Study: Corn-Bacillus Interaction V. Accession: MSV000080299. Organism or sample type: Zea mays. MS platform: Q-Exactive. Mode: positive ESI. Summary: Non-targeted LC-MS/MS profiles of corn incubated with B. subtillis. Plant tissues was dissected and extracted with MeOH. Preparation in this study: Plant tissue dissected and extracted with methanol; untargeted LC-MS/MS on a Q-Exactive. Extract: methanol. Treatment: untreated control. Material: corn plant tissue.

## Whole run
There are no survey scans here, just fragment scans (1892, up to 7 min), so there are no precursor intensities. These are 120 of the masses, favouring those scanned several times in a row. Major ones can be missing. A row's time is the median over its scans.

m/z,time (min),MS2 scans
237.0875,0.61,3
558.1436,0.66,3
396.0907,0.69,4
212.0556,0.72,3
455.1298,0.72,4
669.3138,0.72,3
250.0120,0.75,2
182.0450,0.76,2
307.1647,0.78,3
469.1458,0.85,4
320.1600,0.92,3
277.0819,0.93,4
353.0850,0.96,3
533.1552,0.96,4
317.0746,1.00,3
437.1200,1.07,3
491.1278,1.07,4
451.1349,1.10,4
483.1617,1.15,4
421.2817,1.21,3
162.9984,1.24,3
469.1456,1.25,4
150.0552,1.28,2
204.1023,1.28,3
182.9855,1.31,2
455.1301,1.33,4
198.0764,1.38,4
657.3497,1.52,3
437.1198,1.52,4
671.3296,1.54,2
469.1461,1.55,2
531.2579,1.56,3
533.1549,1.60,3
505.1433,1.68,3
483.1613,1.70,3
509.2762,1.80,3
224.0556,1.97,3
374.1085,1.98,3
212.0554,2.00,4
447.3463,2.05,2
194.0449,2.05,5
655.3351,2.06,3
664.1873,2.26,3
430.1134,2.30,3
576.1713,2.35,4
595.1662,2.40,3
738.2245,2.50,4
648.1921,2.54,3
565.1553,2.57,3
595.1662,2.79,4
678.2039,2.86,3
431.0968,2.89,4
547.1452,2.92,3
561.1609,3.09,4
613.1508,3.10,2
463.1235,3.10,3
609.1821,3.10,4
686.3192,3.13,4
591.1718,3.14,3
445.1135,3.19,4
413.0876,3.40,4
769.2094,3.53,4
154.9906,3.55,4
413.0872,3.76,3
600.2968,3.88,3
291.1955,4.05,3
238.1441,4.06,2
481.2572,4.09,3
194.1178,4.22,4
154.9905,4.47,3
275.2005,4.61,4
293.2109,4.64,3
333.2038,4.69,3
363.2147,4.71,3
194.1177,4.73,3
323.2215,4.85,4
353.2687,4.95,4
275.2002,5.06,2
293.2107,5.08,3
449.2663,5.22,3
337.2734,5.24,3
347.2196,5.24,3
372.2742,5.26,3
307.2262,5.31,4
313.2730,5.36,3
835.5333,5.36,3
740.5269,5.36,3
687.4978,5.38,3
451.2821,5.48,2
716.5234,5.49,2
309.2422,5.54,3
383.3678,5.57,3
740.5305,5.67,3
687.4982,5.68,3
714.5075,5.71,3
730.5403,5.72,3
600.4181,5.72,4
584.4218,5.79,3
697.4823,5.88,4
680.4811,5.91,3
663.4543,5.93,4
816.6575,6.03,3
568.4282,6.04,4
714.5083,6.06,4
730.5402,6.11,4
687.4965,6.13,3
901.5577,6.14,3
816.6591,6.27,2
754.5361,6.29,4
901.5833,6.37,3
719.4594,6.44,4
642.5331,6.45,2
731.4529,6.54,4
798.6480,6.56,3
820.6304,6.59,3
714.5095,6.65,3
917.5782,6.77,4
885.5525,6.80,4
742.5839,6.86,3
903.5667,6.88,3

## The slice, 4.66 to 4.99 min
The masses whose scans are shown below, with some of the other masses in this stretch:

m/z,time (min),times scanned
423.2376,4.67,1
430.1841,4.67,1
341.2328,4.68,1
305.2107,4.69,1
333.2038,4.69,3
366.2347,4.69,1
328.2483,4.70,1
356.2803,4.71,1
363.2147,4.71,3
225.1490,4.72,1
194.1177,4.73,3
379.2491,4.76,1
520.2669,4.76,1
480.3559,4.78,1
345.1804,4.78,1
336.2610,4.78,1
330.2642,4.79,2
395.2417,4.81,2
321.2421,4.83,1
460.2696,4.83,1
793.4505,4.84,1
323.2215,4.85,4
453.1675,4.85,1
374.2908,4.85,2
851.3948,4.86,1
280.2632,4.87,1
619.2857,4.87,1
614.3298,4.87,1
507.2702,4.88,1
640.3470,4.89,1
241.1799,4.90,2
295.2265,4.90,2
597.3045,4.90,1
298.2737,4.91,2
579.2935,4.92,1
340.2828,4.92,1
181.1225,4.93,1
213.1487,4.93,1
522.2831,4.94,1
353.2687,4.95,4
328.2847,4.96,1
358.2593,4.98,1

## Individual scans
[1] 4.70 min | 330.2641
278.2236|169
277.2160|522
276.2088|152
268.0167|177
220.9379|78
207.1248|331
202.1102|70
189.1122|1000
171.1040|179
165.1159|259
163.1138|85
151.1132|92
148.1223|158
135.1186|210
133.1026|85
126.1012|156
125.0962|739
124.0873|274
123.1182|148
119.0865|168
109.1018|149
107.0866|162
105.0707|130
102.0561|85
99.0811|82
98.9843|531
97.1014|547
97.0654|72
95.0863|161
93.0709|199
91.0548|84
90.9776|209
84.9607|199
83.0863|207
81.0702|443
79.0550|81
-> Tentative composition C18H36NO4+. Confidence 0.83.
Peaks:
- 278.2236 C18H30O2+•
- 277.2160 C18H29O2+ loss of 2 H2O + NH3
- 276.2088 C18H28O2+•
- 189.1122 C9H17O4+ loss of C9H19N
- 165.1159 C10H15NO+•
- 125.0962 C8H13O+
- 119.0865 C9H11+
- 109.1018 C8H13+
- 107.0866 C8H11+
- 105.0707 C8H9+
- 99.0811 C6H11O+
- 97.1014 C7H13+
- 97.0654 C6H9O+
- 95.0863 C7H11+
- 93.0709 C7H9+
- 91.0548 C7H7+
- 83.0863 C6H11+
- 81.0702 C6H9+
- 79.0550 C6H7+

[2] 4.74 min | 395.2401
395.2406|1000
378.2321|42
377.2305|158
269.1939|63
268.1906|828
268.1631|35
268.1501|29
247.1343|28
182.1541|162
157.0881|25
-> Tentative composition C20H36NaO6+. A better scan would help confirm this.

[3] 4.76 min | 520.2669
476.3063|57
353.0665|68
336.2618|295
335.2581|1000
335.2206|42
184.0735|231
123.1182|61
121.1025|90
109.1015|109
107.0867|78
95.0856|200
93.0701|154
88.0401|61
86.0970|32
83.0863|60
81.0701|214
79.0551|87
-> Likely formula C24H42NO9P ([M+H]+, ion C24H43NO9P+). Confidence 0.97. Likely class: Glycerophospholipids.
Peaks:
- 335.2581 C21H35O3+ loss of C3H8NO6P
- 335.2206 C20H31O4+ loss of C4H12NO5P
- 184.0735 C5H15NO4P+
- 109.1015 C8H13+
- 95.0856 C7H11+
- 93.0701 C7H9+
- 88.0401 C3H6NO2+
- 83.0863 C6H11+
- 81.0701 C6H9+
- 79.0551 C6H7+

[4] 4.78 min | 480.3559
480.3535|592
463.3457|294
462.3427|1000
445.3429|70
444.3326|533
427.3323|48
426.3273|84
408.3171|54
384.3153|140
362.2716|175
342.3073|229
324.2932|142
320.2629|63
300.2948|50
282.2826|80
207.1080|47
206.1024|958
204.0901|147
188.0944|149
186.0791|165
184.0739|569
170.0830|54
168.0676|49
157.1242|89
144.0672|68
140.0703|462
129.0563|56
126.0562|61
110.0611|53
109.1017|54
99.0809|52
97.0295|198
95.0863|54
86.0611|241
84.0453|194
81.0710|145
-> Low-mass fragments fit 109.1017 C8H13+, 99.0809 C6H11O+, 95.0863 C7H11+.

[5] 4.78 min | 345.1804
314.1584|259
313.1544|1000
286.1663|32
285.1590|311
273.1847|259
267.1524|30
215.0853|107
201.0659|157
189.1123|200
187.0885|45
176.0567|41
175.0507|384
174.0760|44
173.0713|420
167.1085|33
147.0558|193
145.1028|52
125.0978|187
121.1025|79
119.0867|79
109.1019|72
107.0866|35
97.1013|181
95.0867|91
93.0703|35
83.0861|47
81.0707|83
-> Tentative composition C19H25N2O4+. This spectrum alone may not be enough to confirm it. Confidence 0.64.
Peaks:
- 313.1544 C18H21N2O3+ loss of CH4O
- 285.1590 C17H21N2O2+ loss of C2H4O2
- 273.1847 C18H25O2+ loss of CN2O2
- 215.0853 C17H11+
- 201.0659 C11H9N2O2+ loss of C8H16O2
- 189.1123 C9H17O4+ loss of C10H8N2
- 175.0507 C9H7N2O2+ loss of C10H18O2
- 173.0713 C10H9N2O+ loss of C9H16O3
- 147.0558 C8H7N2O+ loss of C11H18O3
- 109.1019 C8H13+
- 97.1013 C7H13+
- 83.0861 C6H11+
- 81.0707 C6H9+

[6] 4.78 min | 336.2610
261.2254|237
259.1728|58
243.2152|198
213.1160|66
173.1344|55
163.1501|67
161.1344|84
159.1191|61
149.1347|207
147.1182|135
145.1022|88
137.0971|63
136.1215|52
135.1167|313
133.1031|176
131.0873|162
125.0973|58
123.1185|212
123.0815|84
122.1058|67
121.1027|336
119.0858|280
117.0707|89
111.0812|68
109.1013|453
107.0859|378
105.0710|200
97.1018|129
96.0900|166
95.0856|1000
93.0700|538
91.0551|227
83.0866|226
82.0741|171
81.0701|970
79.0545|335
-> Tentative composition C21H35O3+. What was isolated is the M+1 isotope of that ion. Confidence 0.89.

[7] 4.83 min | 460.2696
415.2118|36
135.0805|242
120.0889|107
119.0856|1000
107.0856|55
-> Likely formula C26H34O6 ([M+NH4]+, ion C26H38NO6+). A better scan would help confirm this. Confidence 0.72.
Peaks:
- 135.0805 C9H11O+
- 119.0856 C9H11+
- 107.0856 C8H11+

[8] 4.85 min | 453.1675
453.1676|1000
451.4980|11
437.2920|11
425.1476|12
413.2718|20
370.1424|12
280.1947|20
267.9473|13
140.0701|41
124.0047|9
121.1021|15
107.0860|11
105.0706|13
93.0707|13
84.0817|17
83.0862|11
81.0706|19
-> Low-mass fragments fit 107.0860 C8H11+, 105.0706 C8H9+, 93.0707 C7H9+, 83.0862 C6H11+, 81.0706 C6H9+.

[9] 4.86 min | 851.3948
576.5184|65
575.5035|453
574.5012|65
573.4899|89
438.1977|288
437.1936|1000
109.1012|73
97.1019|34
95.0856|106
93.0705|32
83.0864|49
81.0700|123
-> Tentative composition C48H60NaO12+. Confidence 0.56.
Peaks:
- 437.1936 C24H30NaO6+
- 109.1012 C8H13+
- 95.0856 C7H11+
- 83.0864 C6H11+
- 81.0700 C6H9+

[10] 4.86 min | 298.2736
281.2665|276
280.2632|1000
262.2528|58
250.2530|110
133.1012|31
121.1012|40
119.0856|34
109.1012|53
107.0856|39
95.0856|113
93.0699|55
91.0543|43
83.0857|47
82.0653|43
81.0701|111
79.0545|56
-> A weak lead: SPB 18:2;O2, C18H35NO2, [M+H]+. Confidence 0.61.
Peaks:
- 280.2632 C18H34NO+ loss of H2O
- 262.2528 C18H32N+ loss of 2 H2O
- 250.2530 C17H32N+ loss of CH4O2
- 121.1012 C9H13+
- 109.1012 C8H13+ loss of C10H23NO2
- 95.0856 C7H11+
- 93.0699 C7H9+
- 91.0543 C7H7+
- 83.0857 C6H11+
- 82.0653 C5H8N+
- 81.0701 C6H9+
- 79.0545 C6H7+

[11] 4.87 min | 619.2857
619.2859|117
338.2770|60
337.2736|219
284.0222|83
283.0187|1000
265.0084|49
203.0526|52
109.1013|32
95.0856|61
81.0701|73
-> [M+Na]+ of LPI 18:2, C27H49O12P. Confidence 0.92.
Peaks:
- 619.2859 C27H49NaO12P+ (precursor)
- 337.2736 C21H37O3+
- 283.0187 C6H13NaO9P+
- 265.0084 C6H11NaO8P+
- 203.0526 C6H12NaO6+
- 95.0856 C7H11+
- 81.0701 C6H9+

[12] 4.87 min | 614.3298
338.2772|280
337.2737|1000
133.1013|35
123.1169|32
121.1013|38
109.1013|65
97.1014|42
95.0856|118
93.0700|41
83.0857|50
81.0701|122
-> Comes out with scan 11, and the two masses fit one molecule, C27H49O12P, as [M+Na]+ there and [M+NH4]+ here. A weak lead: LPI 18:2, C27H49O12P, [M+NH4]+. Confidence 0.59.
Peaks:
- 337.2737 C21H37O3+
- 109.1013 C8H13+
- 97.1014 C7H13+
- 95.0856 C7H11+
- 93.0700 C7H9+
- 83.0857 C6H11+
- 81.0701 C6H9+

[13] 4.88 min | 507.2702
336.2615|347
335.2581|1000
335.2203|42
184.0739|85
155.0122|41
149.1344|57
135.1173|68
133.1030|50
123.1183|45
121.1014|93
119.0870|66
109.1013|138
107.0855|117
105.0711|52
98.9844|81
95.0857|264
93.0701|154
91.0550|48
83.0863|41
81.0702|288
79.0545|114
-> Likely the lipid LPG 18:3 (C24H43O9P, [M+H]+). Confidence 0.74.
Peaks:
- 335.2581 C21H35O3+ loss of C3H9O6P
- 135.1173 C10H15+
- 121.1014 C9H13+
- 109.1013 C8H13+
- 107.0855 C8H11+
- 98.9844 H4O4P+
- 95.0857 C7H11+
- 93.0701 C7H9+
- 91.0550 C7H7+
- 83.0863 C6H11+
- 81.0702 C6H9+
- 79.0545 C6H7+

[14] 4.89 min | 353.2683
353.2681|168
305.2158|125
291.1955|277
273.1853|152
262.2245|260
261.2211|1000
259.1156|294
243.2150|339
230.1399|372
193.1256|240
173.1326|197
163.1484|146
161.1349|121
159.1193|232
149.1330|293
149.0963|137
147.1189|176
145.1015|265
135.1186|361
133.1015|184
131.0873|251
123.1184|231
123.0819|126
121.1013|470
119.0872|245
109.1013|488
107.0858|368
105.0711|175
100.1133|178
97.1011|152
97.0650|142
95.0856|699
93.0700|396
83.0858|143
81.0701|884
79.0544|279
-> A weak lead: MG 18:3, C21H36O4, [M+H]+. Confidence 0.55.
Peaks:
- 353.2681 C21H37O4+ (precursor)
- 291.1955 C18H27O3+
- 273.1853 C18H25O2+
- 261.2211 C18H29O+ loss of C3H8O3
- 173.1326 C13H17+
- 163.1484 C12H19+ loss of C9H18O4
- 149.1330 C11H17+
- 149.0963 C10H13O+
- 145.1015 C11H13+
- 133.1015 C10H13+
- 121.1013 C9H13+
- 109.1013 C8H13+
- 107.0858 C8H11+
- 97.1011 C7H13+
- 97.0650 C6H9O+
- 95.0856 C7H11+
- 93.0700 C7H9+
- 83.0858 C6H11+
- 81.0701 C6H9+
- 79.0544 C6H7+

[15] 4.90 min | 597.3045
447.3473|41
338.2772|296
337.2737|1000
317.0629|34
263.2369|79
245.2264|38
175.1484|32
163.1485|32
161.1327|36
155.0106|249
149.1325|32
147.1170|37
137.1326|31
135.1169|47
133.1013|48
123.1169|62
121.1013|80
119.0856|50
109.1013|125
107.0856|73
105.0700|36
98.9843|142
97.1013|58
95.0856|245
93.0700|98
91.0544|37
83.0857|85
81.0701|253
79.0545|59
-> Elutes with scan 11, and the two masses fit one molecule, C27H49O12P, as [M+Na]+ there and [M+H]+ here. A weak lead: LPI 18:2, C27H49O12P, [M+H]+. Confidence 0.64.
Peaks:
- 337.2737 C21H37O3+
- 263.2369 C18H31O+
- 155.0106 C3H8O5P+
- 135.1169 C10H15+
- 133.1013 C10H13+
- 123.1169 C9H15+
- 121.1013 C9H13+
- 119.0856 C9H11+
- 109.1013 C8H13+
- 107.0856 C8H11+
- 98.9843 H4O4P+
- 97.1013 C7H13+
- 95.0856 C7H11+
- 93.0700 C7H9+
- 83.0857 C6H11+
- 81.0701 C6H9+
- 79.0545 C6H7+

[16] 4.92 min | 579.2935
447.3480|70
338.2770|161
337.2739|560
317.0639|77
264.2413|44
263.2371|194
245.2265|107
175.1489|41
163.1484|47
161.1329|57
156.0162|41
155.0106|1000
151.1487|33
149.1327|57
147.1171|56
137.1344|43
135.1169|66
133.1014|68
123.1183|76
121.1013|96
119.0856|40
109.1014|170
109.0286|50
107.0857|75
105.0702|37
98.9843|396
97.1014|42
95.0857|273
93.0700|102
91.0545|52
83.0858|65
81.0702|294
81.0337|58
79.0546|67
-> Tentative composition C27H48O11P+. Confidence 0.81. Likely class: Glycerophospholipids.
Peaks:
- 337.2739 C21H37O3+
- 317.0639 C9H18O10P+
- 263.2371 C18H31O+
- 245.2265 C18H29+
- 175.1489 C13H19+
- 163.1484 C12H19+
- 161.1329 C12H17+
- 155.0106 C3H8O5P+
- 149.1327 C11H17+
- 147.1171 C11H15+
- 135.1169 C10H15+
- 133.1014 C10H13+
- 121.1013 C9H13+
- 109.1014 C8H13+
- 109.0286 C6H5O2+
- 107.0857 C8H11+
- 98.9843 H4O4P+
- 97.1014 C7H13+
- 95.0857 C7H11+
- 93.0700 C7H9+
- 91.0545 C7H7+
- 83.0858 C6H11+
- 81.0702 C6H9+
- 81.0337 C5H5O+
- 79.0546 C6H7+

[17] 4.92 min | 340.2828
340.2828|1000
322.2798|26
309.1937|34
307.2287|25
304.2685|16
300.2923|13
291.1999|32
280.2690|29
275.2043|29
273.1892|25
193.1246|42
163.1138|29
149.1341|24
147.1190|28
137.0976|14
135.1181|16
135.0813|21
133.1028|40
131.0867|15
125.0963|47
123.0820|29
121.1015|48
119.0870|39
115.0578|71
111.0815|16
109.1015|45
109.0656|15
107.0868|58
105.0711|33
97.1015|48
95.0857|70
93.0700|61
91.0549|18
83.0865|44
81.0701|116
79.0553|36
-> Tentative composition C18H39NNaO3+. A better scan would help confirm this.

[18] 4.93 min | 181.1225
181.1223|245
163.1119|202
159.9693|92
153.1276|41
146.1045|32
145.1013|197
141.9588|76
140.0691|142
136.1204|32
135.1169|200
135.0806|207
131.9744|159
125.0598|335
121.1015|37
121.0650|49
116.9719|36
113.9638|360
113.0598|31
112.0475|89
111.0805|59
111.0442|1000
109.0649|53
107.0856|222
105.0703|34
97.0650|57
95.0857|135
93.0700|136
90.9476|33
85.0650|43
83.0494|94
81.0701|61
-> Likely formula C11H16O2 ([M+H]+, ion C11H17O2+). Confidence 0.75.
Peaks:
- 181.1223 C11H17O2+ (precursor)
- 163.1119 C11H15O+ loss of H2O
- 153.1276 C10H17O+ loss of CO
- 145.1013 C11H13+ loss of 2 H2O
- 135.1169 C10H15+ loss of CH2O2
- 135.0806 C9H11O+ loss of C2H6O
- 125.0598 C7H9O2+ loss of C4H8
- 121.0650 C8H9O+ loss of C3H8O
- 111.0805 C7H11O+ loss of C4H6O
- 111.0442 C6H7O2+ loss of C5H10
- 109.0649 C7H9O+ loss of C4H8O
- 107.0856 C8H11+ loss of C3H6O2
- 97.0650 C6H9O+ loss of C5H8O
- 95.0857 C7H11+ loss of C4H6O2
- 93.0700 C7H9+ loss of C4H8O2
- 85.0650 C5H9O+ loss of C6H8O
- 83.0494 C5H7O+ loss of C6H10O
- 81.0701 C6H9+ loss of C5H8O2

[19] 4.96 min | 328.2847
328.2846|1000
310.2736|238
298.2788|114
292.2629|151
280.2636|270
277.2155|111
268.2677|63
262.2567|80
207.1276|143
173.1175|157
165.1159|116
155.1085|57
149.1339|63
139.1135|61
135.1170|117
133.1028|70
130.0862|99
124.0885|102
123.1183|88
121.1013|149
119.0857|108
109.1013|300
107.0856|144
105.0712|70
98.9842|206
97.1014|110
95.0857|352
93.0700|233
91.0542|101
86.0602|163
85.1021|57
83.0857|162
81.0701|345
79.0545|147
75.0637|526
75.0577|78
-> The ion is C19H38NO3+. A better scan would help confirm this. Confidence 0.97.
Peaks:
- 328.2846 C19H38NO3+ (precursor)
- 310.2736 C19H36NO2+ loss of H2O
- 292.2629 C19H34NO+ loss of 2 H2O
- 280.2636 C18H34NO+ loss of CH4O2
- 173.1175 C9H17O3+ loss of C10H21N
- 165.1159 C10H15NO+•
- 135.1170 C10H15+
- 130.0862 C6H12NO2+ loss of C13H26O
- 121.1013 C9H13+
- 119.0857 C9H11+
- 109.1013 C8H13+
- 107.0856 C8H11+
- 97.1014 C7H13+
- 95.0857 C7H11+
- 93.0700 C7H9+
- 91.0542 C7H7+
- 86.0602 C4H8NO+
- 85.1021 C6H13+
- 83.0857 C6H11+
- 81.0701 C6H9+
- 79.0545 C6H7+

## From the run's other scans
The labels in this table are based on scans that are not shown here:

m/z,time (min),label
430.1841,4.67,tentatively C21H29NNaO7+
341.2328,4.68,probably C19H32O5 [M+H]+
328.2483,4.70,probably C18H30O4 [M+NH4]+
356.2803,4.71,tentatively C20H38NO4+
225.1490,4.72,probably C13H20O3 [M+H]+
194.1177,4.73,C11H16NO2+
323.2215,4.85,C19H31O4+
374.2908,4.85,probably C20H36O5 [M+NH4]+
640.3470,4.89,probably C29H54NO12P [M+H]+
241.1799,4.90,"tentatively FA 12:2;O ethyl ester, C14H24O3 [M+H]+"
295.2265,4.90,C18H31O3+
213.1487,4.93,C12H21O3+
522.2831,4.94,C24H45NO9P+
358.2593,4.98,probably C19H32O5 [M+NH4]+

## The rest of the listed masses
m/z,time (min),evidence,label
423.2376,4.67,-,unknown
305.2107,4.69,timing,probably [M+H-2H2O]+ of the molecule that gives 341.2328 (C19H32O5)
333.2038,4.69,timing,probably [M+Na]+ of the molecule that gives 328.2483 (C18H30O4)
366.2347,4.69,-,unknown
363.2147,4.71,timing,probably [M+Na]+ of the molecule that gives 341.2328 (C19H32O5)
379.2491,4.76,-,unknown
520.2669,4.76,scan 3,probably C24H42NO9P [M+H]+
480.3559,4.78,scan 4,unknown
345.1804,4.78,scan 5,tentatively C19H25N2O4+
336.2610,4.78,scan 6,perhaps an isotope peak of C21H35O3+
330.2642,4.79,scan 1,tentatively C18H36NO4+
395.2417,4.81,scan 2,tentatively C20H36NaO6+
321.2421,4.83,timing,probably [M+H-2H2O]+ of the molecule that gives 374.2908 (C20H36O5)
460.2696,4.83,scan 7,probably C26H34O6 [M+NH4]+
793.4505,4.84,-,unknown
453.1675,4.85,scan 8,unknown
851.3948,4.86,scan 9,tentatively C48H60NaO12+
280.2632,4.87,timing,probably [M+H-H2O]+ of the molecule that gives 298.2737 (tentatively SPB 18:2;O2)
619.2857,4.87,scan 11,"LPI 18:2, C27H49O12P [M+Na]+"
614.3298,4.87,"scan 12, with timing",probably [M+NH4]+ of the molecule that gives 619.2857 (LPI 18:2)
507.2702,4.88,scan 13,"likely LPG 18:3, C24H43O9P [M+H]+"
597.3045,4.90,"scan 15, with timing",probably [M+H]+ of the molecule that gives 619.2857 (LPI 18:2)
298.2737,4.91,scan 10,"tentatively SPB 18:2;O2, C18H35NO2 [M+H]+"
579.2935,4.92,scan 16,tentatively C27H48O11P+
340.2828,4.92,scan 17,tentatively C18H39NNaO3+
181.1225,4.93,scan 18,probably C11H16O2 [M+H]+
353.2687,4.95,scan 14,"tentatively MG 18:3, C21H36O4 [M+H]+"
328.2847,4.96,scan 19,probably C19H38NO3+

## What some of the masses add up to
- At 4.68 min, 3 masses probably come from one molecule, C19H32O5: 341.2328 [M+H]+, 363.2147 [M+Na]+ and 305.2107 [M+H-2H2O]+.
- At 4.70 min, 2 masses probably come from one molecule, C18H30O4: 328.2483 [M+NH4]+ and 333.2038 [M+Na]+.
- At 4.85 min, 2 masses probably come from one molecule, C20H36O5: 374.2908 [M+NH4]+ and 321.2421 [M+H-2H2O]+.
- At 4.87 min, 3 masses probably come from one molecule, LPI 18:2 (C27H49O12P): 619.2857 [M+Na]+, 597.3045 [M+H]+ and 614.3298 [M+NH4]+.
- At 4.91 min, 2 masses probably come from one molecule, tentatively SPB 18:2;O2 (C18H35NO2): 298.2737 [M+H]+ and 280.2632 [M+H-H2O]+.